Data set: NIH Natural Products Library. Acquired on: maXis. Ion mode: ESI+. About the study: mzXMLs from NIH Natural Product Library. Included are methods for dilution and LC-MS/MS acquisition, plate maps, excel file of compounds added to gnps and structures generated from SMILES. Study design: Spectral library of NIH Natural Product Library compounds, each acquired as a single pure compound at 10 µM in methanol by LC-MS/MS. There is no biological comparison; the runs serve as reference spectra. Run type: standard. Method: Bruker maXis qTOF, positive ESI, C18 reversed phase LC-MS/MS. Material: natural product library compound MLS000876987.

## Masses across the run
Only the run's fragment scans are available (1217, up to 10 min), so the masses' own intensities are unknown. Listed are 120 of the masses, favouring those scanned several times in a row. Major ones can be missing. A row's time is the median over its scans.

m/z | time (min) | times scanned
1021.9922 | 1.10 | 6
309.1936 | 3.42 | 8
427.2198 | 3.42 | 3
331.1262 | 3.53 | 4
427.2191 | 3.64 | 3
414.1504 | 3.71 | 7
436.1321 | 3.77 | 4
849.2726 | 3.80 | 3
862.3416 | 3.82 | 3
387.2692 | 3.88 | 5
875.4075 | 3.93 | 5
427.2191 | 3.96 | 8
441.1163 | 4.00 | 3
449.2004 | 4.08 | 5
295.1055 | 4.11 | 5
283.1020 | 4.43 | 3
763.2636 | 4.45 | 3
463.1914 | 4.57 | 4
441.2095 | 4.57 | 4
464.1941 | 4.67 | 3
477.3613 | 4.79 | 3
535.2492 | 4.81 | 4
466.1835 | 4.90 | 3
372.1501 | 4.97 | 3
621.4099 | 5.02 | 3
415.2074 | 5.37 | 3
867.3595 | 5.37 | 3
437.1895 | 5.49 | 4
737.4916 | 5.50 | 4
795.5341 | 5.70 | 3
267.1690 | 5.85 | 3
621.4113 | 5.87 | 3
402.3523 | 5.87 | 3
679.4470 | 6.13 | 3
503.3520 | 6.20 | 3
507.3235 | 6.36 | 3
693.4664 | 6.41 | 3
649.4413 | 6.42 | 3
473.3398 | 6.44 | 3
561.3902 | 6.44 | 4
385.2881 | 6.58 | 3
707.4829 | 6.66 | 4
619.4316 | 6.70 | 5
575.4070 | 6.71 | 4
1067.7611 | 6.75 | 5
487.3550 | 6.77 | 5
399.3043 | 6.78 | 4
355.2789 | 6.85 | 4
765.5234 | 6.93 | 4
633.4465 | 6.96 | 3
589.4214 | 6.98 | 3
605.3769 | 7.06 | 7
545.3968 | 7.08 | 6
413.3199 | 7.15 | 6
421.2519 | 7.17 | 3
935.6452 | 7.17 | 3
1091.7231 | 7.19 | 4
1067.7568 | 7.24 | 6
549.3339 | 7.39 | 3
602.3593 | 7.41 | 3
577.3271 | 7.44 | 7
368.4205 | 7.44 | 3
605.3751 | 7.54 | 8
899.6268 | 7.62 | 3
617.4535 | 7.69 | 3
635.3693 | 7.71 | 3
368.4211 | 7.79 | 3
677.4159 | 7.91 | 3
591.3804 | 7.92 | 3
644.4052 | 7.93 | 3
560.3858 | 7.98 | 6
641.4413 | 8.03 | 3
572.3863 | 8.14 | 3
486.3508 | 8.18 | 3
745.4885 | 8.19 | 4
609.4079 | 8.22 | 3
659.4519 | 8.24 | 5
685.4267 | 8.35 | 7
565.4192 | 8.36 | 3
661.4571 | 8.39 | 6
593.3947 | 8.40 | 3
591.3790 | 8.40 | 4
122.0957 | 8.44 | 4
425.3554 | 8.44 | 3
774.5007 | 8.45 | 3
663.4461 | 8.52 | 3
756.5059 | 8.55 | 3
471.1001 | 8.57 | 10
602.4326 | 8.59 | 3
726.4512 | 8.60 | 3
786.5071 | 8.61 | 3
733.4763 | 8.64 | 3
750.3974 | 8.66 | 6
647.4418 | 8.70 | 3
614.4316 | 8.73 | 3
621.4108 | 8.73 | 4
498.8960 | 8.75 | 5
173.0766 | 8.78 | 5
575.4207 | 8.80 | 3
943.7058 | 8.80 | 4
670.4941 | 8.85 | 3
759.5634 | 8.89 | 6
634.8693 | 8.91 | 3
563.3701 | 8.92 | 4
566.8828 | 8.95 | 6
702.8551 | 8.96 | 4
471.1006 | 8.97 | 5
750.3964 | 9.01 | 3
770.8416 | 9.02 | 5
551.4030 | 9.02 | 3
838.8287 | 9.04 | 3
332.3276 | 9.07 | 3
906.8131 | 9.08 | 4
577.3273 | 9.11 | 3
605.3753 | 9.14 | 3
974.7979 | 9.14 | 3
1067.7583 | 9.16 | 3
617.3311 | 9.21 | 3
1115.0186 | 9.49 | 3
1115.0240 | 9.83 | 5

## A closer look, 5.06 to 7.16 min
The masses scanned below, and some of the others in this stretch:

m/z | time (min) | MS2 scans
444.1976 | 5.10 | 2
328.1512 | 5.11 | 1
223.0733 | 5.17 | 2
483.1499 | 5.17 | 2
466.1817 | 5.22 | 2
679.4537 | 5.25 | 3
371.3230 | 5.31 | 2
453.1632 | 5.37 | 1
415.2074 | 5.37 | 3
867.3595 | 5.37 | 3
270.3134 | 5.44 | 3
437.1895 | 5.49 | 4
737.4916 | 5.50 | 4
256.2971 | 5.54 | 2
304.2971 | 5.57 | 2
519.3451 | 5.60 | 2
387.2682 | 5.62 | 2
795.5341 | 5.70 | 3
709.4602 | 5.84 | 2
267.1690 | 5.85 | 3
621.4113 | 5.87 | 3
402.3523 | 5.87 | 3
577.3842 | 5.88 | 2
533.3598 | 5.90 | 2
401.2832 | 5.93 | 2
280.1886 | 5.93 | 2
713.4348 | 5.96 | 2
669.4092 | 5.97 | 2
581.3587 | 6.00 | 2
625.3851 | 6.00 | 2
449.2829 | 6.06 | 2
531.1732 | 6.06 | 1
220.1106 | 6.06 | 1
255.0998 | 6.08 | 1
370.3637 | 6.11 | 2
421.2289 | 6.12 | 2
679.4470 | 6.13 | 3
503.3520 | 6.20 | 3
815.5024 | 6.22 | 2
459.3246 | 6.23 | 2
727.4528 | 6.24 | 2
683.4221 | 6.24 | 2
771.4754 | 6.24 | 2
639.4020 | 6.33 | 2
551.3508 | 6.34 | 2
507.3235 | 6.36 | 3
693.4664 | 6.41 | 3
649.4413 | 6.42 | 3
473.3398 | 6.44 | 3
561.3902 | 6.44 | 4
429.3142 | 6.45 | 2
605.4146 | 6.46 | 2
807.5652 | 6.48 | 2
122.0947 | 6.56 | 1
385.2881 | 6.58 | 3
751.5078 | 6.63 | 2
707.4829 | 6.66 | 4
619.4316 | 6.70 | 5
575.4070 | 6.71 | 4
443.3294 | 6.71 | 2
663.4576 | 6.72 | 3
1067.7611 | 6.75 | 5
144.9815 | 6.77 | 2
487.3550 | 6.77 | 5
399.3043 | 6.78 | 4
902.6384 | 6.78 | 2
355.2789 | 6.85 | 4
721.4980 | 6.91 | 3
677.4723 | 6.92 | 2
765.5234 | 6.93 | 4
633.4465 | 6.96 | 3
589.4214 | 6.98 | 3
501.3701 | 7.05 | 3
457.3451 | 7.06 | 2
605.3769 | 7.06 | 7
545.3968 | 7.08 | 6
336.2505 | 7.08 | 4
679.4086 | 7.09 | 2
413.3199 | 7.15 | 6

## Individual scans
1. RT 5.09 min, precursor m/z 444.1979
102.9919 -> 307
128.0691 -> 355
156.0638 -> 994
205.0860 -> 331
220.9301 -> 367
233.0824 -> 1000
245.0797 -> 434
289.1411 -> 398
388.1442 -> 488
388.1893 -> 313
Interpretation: Tentatively CCCc1cc(=O)oc2c3c(cc(OCC(=O)N4CCCC4C(=O)O)c12)OC(C)(C)CC3 or a related isomer (C24H29NO7, [M+H]+). Estimated probability 0.64.
Structure candidates for C24H29NO7 [M+H]+, most likely first: CCCc1cc(=O)oc2c3c(cc(OCC(=O)N4CCCC4C(=O)O)c12)OC(C)(C)CC3 45%; something else 55%
Fragment ions: 388.1442 C20H22NO7+; 289.1411 C17H21O4+; 245.0797 C14H13O4+; 233.0824 C13H13O4+; 205.0860 C12H13O3+; 128.0691 C6H10NO2+

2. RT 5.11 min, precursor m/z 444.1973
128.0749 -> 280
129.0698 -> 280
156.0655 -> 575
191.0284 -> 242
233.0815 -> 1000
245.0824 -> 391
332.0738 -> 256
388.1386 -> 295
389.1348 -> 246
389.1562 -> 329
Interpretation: Tentatively CCCc1cc(=O)oc2c3c(cc(OCC(=O)N4CCCC4C(=O)O)c12)OC(C)(C)CC3 or a related isomer (C24H29NO7, [M+H]+). Estimated probability 0.64.
Structure candidates for C24H29NO7 [M+H]+, most likely first: CCCc1cc(=O)oc2c3c(cc(OCC(=O)N4CCCC4C(=O)O)c12)OC(C)(C)CC3 44%; something else 56%
Fragment ions: 389.1562 C21H25O7+; 388.1386 C20H22NO7+; 332.0738 C16H14NO7+; 245.0824 C14H13O4+; 233.0815 C13H13O4+; 156.0655 C7H10NO3+; 129.0698 C10H9+

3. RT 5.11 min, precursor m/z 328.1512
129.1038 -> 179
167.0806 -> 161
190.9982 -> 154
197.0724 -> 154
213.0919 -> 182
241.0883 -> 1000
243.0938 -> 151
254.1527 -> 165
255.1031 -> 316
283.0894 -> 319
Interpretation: Likely formula C19H21NO4 ([M+H]+, ion C19H22NO4+). Estimated probability 0.76.
Structure candidates for C19H21NO4 [M+H]+, most likely first: Cc1coc2c(C)c3oc(=O)c(CC(=O)NC(C)C)c(C)c3cc12 10%; Cc1oc2cc3oc(=O)c(CC(=O)NC(C)C)c(C)c3cc2c1C 9%; something else 81%
Fragment ions: 255.1031 C16H15O3+; 254.1527 C17H20NO+; 241.0883 C15H13O3+; 213.0919 C14H13O2+

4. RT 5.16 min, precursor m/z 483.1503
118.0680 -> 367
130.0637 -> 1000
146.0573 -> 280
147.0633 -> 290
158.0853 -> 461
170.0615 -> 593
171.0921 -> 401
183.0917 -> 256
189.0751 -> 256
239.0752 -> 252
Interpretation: Tentatively O=C(COc1ccc2c(-c3ccccc3)cc(=O)oc2c1)NC(Cc1c[nH]c2ccccc12)C(=O)O or a related isomer (C28H22N2O6, [M+H]+). This scan alone may not settle the call. Estimated probability 0.61.
Structure candidates for C28H22N2O6 [M+H]+, most likely first: O=C(COc1ccc2c(-c3ccccc3)cc(=O)oc2c1)NC(Cc1c[nH]c2ccccc12)C(=O)O 25%; something else 75%
Fragment ions: 189.0751 C8H13O5+; 183.0917 C12H11N2+; 171.0921 C11H11N2+; 170.0615 C11H8NO+; 130.0637 C9H8N+

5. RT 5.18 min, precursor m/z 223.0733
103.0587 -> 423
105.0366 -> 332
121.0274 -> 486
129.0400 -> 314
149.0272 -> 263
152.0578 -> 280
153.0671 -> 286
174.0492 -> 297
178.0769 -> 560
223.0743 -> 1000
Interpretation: Tentative composition C15H11O2+. Much of the strong signal is not assigned to this ion.

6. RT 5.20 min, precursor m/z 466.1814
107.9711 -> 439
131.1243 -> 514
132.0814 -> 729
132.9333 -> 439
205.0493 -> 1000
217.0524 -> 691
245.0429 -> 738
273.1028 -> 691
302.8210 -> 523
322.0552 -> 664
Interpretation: [M+H]+ of C26H27NO7; best candidate, uncertain: Cc1cc(=O)oc2c3c(cc(OCC(=O)NC(Cc4ccccc4)C(=O)O)c12)OC(C)(C)CC3. Much of the strong signal is not assigned to this ion.

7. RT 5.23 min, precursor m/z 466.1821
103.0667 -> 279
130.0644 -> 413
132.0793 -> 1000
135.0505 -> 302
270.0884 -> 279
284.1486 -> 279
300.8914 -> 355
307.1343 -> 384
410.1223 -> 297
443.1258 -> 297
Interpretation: [M+H]+ of C26H27NO7; best candidate, uncertain: Cc1cc(=O)oc2c3c(cc(OCC(=O)NC(Cc4ccccc4)C(=O)O)c12)OC(C)(C)CC3. Estimated probability 0.51.
Structure candidates for C26H27NO7 [M+H]+, most likely first: Cc1cc(=O)oc2c3c(cc(OCC(=O)NC(Cc4ccccc4)C(=O)O)c12)OC(C)(C)CC3 51%; Cc1cc(=O)oc2c3c(cc(OCC(=O)Nc4ccc5c(c4)OCCCO5)c12)OC(C)(C)CC3 4%; something else 45%
Fragment ions: 410.1223 C22H20NO7+; 307.1343 C20H19O3+; 284.1486 C14H22NO5+; 130.0644 C9H8N+

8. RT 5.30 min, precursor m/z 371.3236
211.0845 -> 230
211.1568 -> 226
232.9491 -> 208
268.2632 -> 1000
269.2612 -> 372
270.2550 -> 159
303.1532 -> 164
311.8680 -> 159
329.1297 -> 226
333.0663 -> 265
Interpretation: Tentative formulas, best first: C21H43N2O3+, score 0.09. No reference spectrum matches.

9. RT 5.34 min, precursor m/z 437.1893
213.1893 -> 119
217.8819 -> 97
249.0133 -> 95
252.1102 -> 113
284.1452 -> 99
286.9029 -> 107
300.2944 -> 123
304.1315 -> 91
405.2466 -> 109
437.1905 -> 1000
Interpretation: Tentative composition C24H30NaO6+. This scan alone may not settle the call.

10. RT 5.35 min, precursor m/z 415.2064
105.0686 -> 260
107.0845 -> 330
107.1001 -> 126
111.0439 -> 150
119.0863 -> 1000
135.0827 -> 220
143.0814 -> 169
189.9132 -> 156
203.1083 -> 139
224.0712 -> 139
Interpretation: Likely formula C22H32O6 ([M+Na]+, ion C22H32NaO6+). Estimated probability 0.79.
Structure candidates for C22H32O6 [M+Na]+, most likely first: CC(=O)OCC(=CC(=O)O)CCC1C(C=O)=CC(O)C2C(C)(C)CCCC12C 19%; something else 81%
Fragment ions: 203.1083 C13H15O2+; 135.0827 C9H11O+; 119.0863 C9H11+

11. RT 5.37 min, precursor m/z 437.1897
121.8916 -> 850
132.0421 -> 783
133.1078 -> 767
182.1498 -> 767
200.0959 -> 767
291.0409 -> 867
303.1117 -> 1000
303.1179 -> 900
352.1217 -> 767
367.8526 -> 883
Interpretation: Tentative composition C24H30NaO6+. This scan alone may not settle the call.

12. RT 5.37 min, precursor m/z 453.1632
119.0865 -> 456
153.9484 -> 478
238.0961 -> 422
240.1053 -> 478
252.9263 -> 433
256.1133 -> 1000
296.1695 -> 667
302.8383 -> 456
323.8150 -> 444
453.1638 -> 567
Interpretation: Tentative composition C28H25N2O2S+. This scan alone may not settle the call. Much of the strong signal is not assigned to this ion.

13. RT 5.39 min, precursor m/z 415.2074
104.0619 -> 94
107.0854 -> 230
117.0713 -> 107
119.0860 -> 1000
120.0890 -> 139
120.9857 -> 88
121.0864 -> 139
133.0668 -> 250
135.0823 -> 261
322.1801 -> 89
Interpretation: Likely formula C22H32O6 ([M+Na]+, ion C22H32NaO6+). Estimated probability 0.81.
Fragment ions: 135.0823 C9H11O+; 133.0668 C9H9O+; 121.0864 C5H13O3+; 119.0860 C9H11+; 117.0713 C9H9+; 107.0854 C8H11+

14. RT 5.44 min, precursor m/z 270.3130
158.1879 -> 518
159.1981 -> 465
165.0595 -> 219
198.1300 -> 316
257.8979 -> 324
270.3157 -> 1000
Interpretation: Ion formula C18H40N+; adduct and structure open. This scan alone may not settle the call.

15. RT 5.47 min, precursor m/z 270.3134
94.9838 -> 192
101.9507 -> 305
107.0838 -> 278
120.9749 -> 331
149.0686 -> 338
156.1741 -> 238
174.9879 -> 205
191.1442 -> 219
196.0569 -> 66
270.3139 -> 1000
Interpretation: Tentative composition C18H40N+. This scan alone may not settle the call. Much of the strong signal is not assigned to this ion.

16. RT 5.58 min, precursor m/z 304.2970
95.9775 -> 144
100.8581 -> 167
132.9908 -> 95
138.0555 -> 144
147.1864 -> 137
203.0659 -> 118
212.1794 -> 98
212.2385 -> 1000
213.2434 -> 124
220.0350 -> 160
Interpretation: Ion formula C21H38N+; adduct and structure open. Estimated probability 0.93. Likely class: Benzene and substituted derivatives. This scan alone may not settle the call.
Fragment ions: 212.2385 C14H30N+

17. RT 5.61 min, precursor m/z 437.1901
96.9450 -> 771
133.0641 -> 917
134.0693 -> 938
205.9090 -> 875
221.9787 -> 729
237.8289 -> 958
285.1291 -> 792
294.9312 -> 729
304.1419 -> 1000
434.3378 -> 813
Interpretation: Tentative composition C24H30NaO6+. This ion alone may not settle the call.

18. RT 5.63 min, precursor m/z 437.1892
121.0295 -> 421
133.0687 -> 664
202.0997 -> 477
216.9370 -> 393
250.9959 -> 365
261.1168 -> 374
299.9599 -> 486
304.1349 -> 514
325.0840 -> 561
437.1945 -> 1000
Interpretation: Tentative composition C24H30NaO6+. This ion alone may not settle the call. Much of the strong signal is not assigned to this ion.

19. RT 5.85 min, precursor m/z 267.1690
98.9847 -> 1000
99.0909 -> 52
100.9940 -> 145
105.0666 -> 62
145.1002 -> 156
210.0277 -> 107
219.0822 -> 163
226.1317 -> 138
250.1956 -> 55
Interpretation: [M+H]+ of C12H27O4P; best candidate, uncertain: Tributyl phosphate, CCCCOP(=O)(OCCCC)OCCCC. Estimated probability 0.52. Likely class: Organic phosphoric acids and derivatives. This scan alone may not settle the call.
Structure candidates for C12H27O4P [M+H]+, most likely first: Tributyl phosphate, CCCCOP(=O)(OCCCC)OCCCC 52%; Triisobutyl phosphate, CC(C)COP(=O)(OCC(C)C)OCC(C)C 4%; something else 44%
Fragment ions: 145.1002 C11H13+; 98.9847 H4O4P+

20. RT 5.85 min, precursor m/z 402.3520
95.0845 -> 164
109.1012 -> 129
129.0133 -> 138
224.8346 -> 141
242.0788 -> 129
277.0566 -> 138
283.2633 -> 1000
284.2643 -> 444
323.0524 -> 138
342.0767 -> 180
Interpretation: Tentative composition C23H48NO4+. This scan alone may not settle the call. Much of the strong signal is not assigned to this ion.

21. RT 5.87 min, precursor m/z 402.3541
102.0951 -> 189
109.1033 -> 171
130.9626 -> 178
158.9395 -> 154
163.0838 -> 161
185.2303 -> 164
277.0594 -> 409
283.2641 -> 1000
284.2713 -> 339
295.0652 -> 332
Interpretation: Tentative composition C23H48NO4+. This scan alone may not settle the call. Much of the strong signal is not assigned to this ion.

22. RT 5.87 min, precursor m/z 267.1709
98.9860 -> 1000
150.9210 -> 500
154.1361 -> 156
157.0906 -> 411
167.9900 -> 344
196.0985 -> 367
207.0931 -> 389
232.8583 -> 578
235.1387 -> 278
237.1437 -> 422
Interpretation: Ion formula C12H28O4P+; adduct and structure open. This scan alone may not settle the call. Much of the strong signal is not assigned to this ion.

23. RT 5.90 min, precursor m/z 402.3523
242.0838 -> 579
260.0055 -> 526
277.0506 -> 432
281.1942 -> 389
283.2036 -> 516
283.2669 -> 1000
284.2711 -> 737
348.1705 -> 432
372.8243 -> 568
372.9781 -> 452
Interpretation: Tentative composition C23H48NO4+. This scan alone may not settle the call. Much of the strong signal is not assigned to this ion.

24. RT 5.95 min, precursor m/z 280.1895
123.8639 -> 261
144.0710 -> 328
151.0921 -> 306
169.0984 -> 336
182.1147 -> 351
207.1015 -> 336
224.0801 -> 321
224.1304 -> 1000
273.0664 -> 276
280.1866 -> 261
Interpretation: Tentative composition C16H26NO3+. This scan alone may not settle the call. Much of the strong signal is not assigned to this ion.

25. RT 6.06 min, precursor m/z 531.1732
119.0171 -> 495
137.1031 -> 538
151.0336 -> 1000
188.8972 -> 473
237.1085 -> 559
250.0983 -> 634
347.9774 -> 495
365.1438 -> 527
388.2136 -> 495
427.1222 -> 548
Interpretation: Ion formula C32H28NaO6+; adduct and structure open. This ion alone may not settle the call. Much of the strong signal is not assigned to this ion.

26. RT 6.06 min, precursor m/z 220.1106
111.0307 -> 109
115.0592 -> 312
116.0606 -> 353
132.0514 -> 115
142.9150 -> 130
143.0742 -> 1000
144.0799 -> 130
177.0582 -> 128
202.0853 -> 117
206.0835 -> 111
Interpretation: [M+H]+ of C16H13N; best candidate, uncertain: N-Phenyl-2-naphthylamine, c1ccc(Nc2ccc3ccccc3c2)cc1. Estimated probability 0.51. Likely class: Naphthalenes.
Structure candidates for C16H13N [M+H]+, most likely first: N-Phenyl-2-naphthylamine, c1ccc(Nc2ccc3ccccc3c2)cc1 51%; N-Phenyl-1-naphthylamine, c1ccc(Nc2cccc3ccccc23)cc1 13%; something else 36%

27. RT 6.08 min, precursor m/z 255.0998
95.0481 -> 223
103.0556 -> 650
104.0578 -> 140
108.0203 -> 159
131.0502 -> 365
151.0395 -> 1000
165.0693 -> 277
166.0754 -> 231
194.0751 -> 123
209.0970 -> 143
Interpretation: Tentative: 2'-Hydroxy-4'-methoxychalcone (C16H14O3, [M+H]+), COc1ccc(C(=O)C=Cc2ccccc2)c(O)c1, or a close isomer. Belongs to Linear 1,3-diarylpropanoids.
Fragment ions: 209.0970 C15H13O+; 165.0693 C13H9+; 151.0395 C8H7O3+; 131.0502 C9H7O+; 103.0556 C8H7+; 95.0481 C6H7O+

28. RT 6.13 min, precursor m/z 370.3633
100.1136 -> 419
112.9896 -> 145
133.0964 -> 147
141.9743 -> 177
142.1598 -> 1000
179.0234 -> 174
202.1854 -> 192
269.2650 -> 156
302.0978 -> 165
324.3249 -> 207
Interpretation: Tentative composition C23H48NO2+. This scan alone may not settle the call. Much of the strong signal is not assigned to this ion.

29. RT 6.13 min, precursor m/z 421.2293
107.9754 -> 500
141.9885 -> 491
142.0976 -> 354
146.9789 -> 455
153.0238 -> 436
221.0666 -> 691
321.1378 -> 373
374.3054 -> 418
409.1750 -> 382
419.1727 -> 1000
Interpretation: Tentative composition C18H39NaO7P+. This scan alone may not settle the call. Much of the strong signal is not assigned to this ion.

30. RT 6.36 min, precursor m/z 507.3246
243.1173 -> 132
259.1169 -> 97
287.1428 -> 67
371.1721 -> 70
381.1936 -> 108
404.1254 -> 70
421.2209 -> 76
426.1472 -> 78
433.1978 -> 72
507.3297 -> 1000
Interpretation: Tentative composition C29H47O7+. This scan alone may not settle the call.

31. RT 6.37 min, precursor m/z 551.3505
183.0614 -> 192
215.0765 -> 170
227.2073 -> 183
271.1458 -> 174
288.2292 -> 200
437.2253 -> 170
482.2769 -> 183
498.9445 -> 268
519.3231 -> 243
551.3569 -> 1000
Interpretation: Losses from the precursor: CH4O to 519.3231. Formula: undetermined. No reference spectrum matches.

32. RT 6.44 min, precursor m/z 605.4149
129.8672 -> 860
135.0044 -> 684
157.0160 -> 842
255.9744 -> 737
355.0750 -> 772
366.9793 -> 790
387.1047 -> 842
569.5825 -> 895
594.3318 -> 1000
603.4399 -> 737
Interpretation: Tentative composition C30H62NaO10+. This ion alone may not settle the call.

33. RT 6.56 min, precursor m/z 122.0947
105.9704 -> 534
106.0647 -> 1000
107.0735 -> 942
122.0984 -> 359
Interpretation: [M+H]+ of C8H11N; best candidate, uncertain: N,N-Dimethylaniline, CN(C)c1ccccc1. Estimated probability 0.53. Likely class: Pyridines and derivatives. This scan alone may not settle the call.
Structure candidates for C8H11N [M+H]+, most likely first: N,N-Dimethylaniline, CN(C)c1ccccc1 53%; 2,4,6-Trimethylpyridine, Cc1cc(C)nc(C)c1 5%; something else 42%
Fragment ions: 122.0984 C8H12N+ precursor; 106.0647 C7H8N+

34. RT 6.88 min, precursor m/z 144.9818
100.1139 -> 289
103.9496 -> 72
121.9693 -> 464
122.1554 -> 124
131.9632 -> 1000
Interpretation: Tentative composition C2H7ClO3P+. Much of the strong signal is not assigned to this ion.

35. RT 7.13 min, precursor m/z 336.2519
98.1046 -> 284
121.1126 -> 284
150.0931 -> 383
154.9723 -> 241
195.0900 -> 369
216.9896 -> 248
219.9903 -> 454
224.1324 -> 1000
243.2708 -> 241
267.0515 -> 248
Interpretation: Tentative composition C20H34NO3+. Much of the strong signal is not assigned to this ion.

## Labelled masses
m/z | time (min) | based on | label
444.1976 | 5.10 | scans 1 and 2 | tentatively CCCc1cc(=O)oc2c3c(cc(OCC(=O)N4CCCC4C(=O)O)c12)OC(C)(C)CC3 or an isomer, C24H29NO7 [M+H]+
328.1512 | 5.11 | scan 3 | probably C19H21NO4 [M+H]+
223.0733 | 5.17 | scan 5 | tentatively C15H11O2+ (the spectrum may be mixed)
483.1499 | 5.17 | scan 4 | tentatively O=C(COc1ccc2c(-c3ccccc3)cc(=O)oc2c1)NC(Cc1c[nH]c2ccccc12)C(=O)O or an isomer, C28H22N2O6 [M+H]+
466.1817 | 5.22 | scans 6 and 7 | tentatively Cc1cc(=O)oc2c3c(cc(OCC(=O)NC(Cc4ccccc4)C(=O)O)c12)OC(C)(C)CC3, C26H27NO7 [M+H]+ (the spectrum may be mixed)
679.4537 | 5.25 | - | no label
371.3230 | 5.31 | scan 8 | no label
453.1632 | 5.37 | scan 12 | tentatively C28H25N2O2S+ (the spectrum may be mixed)
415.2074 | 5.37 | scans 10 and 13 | probably C22H32O6 [M+Na]+
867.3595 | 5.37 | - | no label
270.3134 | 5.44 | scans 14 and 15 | probably C18H40N+
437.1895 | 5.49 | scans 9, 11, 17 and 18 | tentatively C24H30NaO6+
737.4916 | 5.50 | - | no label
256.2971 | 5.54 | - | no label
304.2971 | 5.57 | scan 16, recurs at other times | probably C21H38N+ (perhaps background, or a peak's tail)
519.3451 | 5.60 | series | probably a PEG-type polymer or detergent, one of a series with steps of C2H4O
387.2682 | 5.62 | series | probably a PEG-type polymer or detergent, one of a series with steps of C2H4O
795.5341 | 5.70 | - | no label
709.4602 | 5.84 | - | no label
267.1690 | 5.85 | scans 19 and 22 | tentatively Tributyl phosphate, C12H27O4P [M+H]+, usually a lab contaminant
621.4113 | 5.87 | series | probably a PEG-type polymer or detergent, one of a series with steps of C2H4O
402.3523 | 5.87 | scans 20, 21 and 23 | tentatively C23H48NO4+ (the spectrum may be mixed)
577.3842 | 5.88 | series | probably a PEG-type polymer or detergent, one of a series with steps of C2H4O
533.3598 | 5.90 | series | probably a PEG-type polymer or detergent, one of a series with steps of C2H4O
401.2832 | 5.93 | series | probably a PEG-type polymer or detergent, one of a series with steps of C2H4O
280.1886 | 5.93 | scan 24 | tentatively C16H26NO3+ (the spectrum may be mixed)
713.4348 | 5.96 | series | probably a PEG-type polymer or detergent, one of a series with steps of C2H4O
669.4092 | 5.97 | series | probably a PEG-type polymer or detergent, one of a series with steps of C2H4O
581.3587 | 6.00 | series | probably a PEG-type polymer or detergent, one of a series with steps of C2H4O
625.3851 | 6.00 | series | probably a PEG-type polymer or detergent, one of a series with steps of C2H4O
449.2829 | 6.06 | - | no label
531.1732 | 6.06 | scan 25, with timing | probably [2M+Na]+ of the molecule that gives 255.0998 (tentatively 2'-Hydroxy-4'-methoxychalcone or an isomer)
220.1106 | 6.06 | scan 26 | tentatively N-Phenyl-2-naphthylamine, C16H13N [M+H]+, usually a lab contaminant
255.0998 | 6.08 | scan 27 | tentatively 2'-Hydroxy-4'-methoxychalcone or an isomer, C16H14O3 [M+H]+
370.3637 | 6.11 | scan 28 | tentatively C23H48NO2+ (the spectrum may be mixed)
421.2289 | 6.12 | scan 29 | tentatively C18H39NaO7P+ (the spectrum may be mixed)
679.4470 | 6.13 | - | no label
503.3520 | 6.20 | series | probably a PEG-type polymer or detergent, one of a series with steps of C2H4O
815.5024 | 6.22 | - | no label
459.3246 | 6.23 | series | probably a PEG-type polymer or detergent, one of a series with steps of C2H4O
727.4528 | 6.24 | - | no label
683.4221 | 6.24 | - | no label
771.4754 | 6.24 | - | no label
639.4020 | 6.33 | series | probably a PEG-type polymer or detergent, one of a series with steps of C2H4O
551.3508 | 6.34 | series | probably a PEG-type polymer or detergent, one of a series with steps of C2H4O
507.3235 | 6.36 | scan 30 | tentatively C29H47O7+, in a PEG-type series, so probably a contaminant
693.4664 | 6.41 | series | probably a PEG-type polymer or detergent, one of a series with steps of C2H4O
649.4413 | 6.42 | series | probably a PEG-type polymer or detergent, one of a series with steps of C2H4O
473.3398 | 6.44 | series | probably a PEG-type polymer or detergent, one of a series with steps of C2H4O
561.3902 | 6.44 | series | probably a PEG-type polymer or detergent, one of a series with steps of C2H4O
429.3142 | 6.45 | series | probably a PEG-type polymer or detergent, one of a series with steps of C2H4O
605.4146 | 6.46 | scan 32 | tentatively C30H62NaO10+, in a PEG-type series, so probably a contaminant
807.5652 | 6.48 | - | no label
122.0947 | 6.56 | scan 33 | tentatively N,N-Dimethylaniline, C8H11N [M+H]+, usually a lab contaminant
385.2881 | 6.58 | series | probably a PEG-type polymer or detergent, one of a series with steps of C2H4O
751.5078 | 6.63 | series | probably a PEG-type polymer or detergent, one of a series with steps of C2H4O
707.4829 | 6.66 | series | probably a PEG-type polymer or detergent, one of a series with steps of C2H4O
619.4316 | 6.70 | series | probably a PEG-type polymer or detergent, one of a series with steps of C2H4O
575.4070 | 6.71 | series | probably a PEG-type polymer or detergent, one of a series with steps of C2H4O
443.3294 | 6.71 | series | probably a PEG-type polymer or detergent, one of a series with steps of C2H4O
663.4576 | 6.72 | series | probably a PEG-type polymer or detergent, one of a series with steps of C2H4O
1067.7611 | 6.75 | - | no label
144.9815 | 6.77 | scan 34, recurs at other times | tentatively C2H7ClO3P+ (the spectrum may be mixed) (perhaps background, or a peak's tail)
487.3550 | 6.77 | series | probably a PEG-type polymer or detergent, one of a series with steps of C2H4O
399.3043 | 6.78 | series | probably a PEG-type polymer or detergent, one of a series with steps of C2H4O
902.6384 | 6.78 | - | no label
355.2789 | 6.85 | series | probably a PEG-type polymer or detergent, one of a series with steps of C2H4O
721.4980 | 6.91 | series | probably a PEG-type polymer or detergent, one of a series with steps of C2H4O
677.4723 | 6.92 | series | probably a PEG-type polymer or detergent, one of a series with steps of C2H4O
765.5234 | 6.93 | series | probably a PEG-type polymer or detergent, one of a series with steps of C2H4O
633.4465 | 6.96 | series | probably a PEG-type polymer or detergent, one of a series with steps of C2H4O
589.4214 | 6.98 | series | probably a PEG-type polymer or detergent, one of a series with steps of C2H4O
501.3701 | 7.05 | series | probably a PEG-type polymer or detergent, one of a series with steps of C2H4O
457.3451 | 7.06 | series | probably a PEG-type polymer or detergent, one of a series with steps of C2H4O
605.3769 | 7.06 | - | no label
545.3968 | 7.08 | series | probably a PEG-type polymer or detergent, one of a series with steps of C2H4O
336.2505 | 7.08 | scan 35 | tentatively C20H34NO3+ (the spectrum may be mixed)
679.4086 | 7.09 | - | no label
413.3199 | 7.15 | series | probably a PEG-type polymer or detergent, one of a series with steps of C2H4O

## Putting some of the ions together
- At 6.08 min, 2 masses probably come from one molecule, tentatively 2'-Hydroxy-4'-methoxychalcone or an isomer (C16H14O3): 255.0998 [M+H]+ and 531.1732 [2M+Na]+.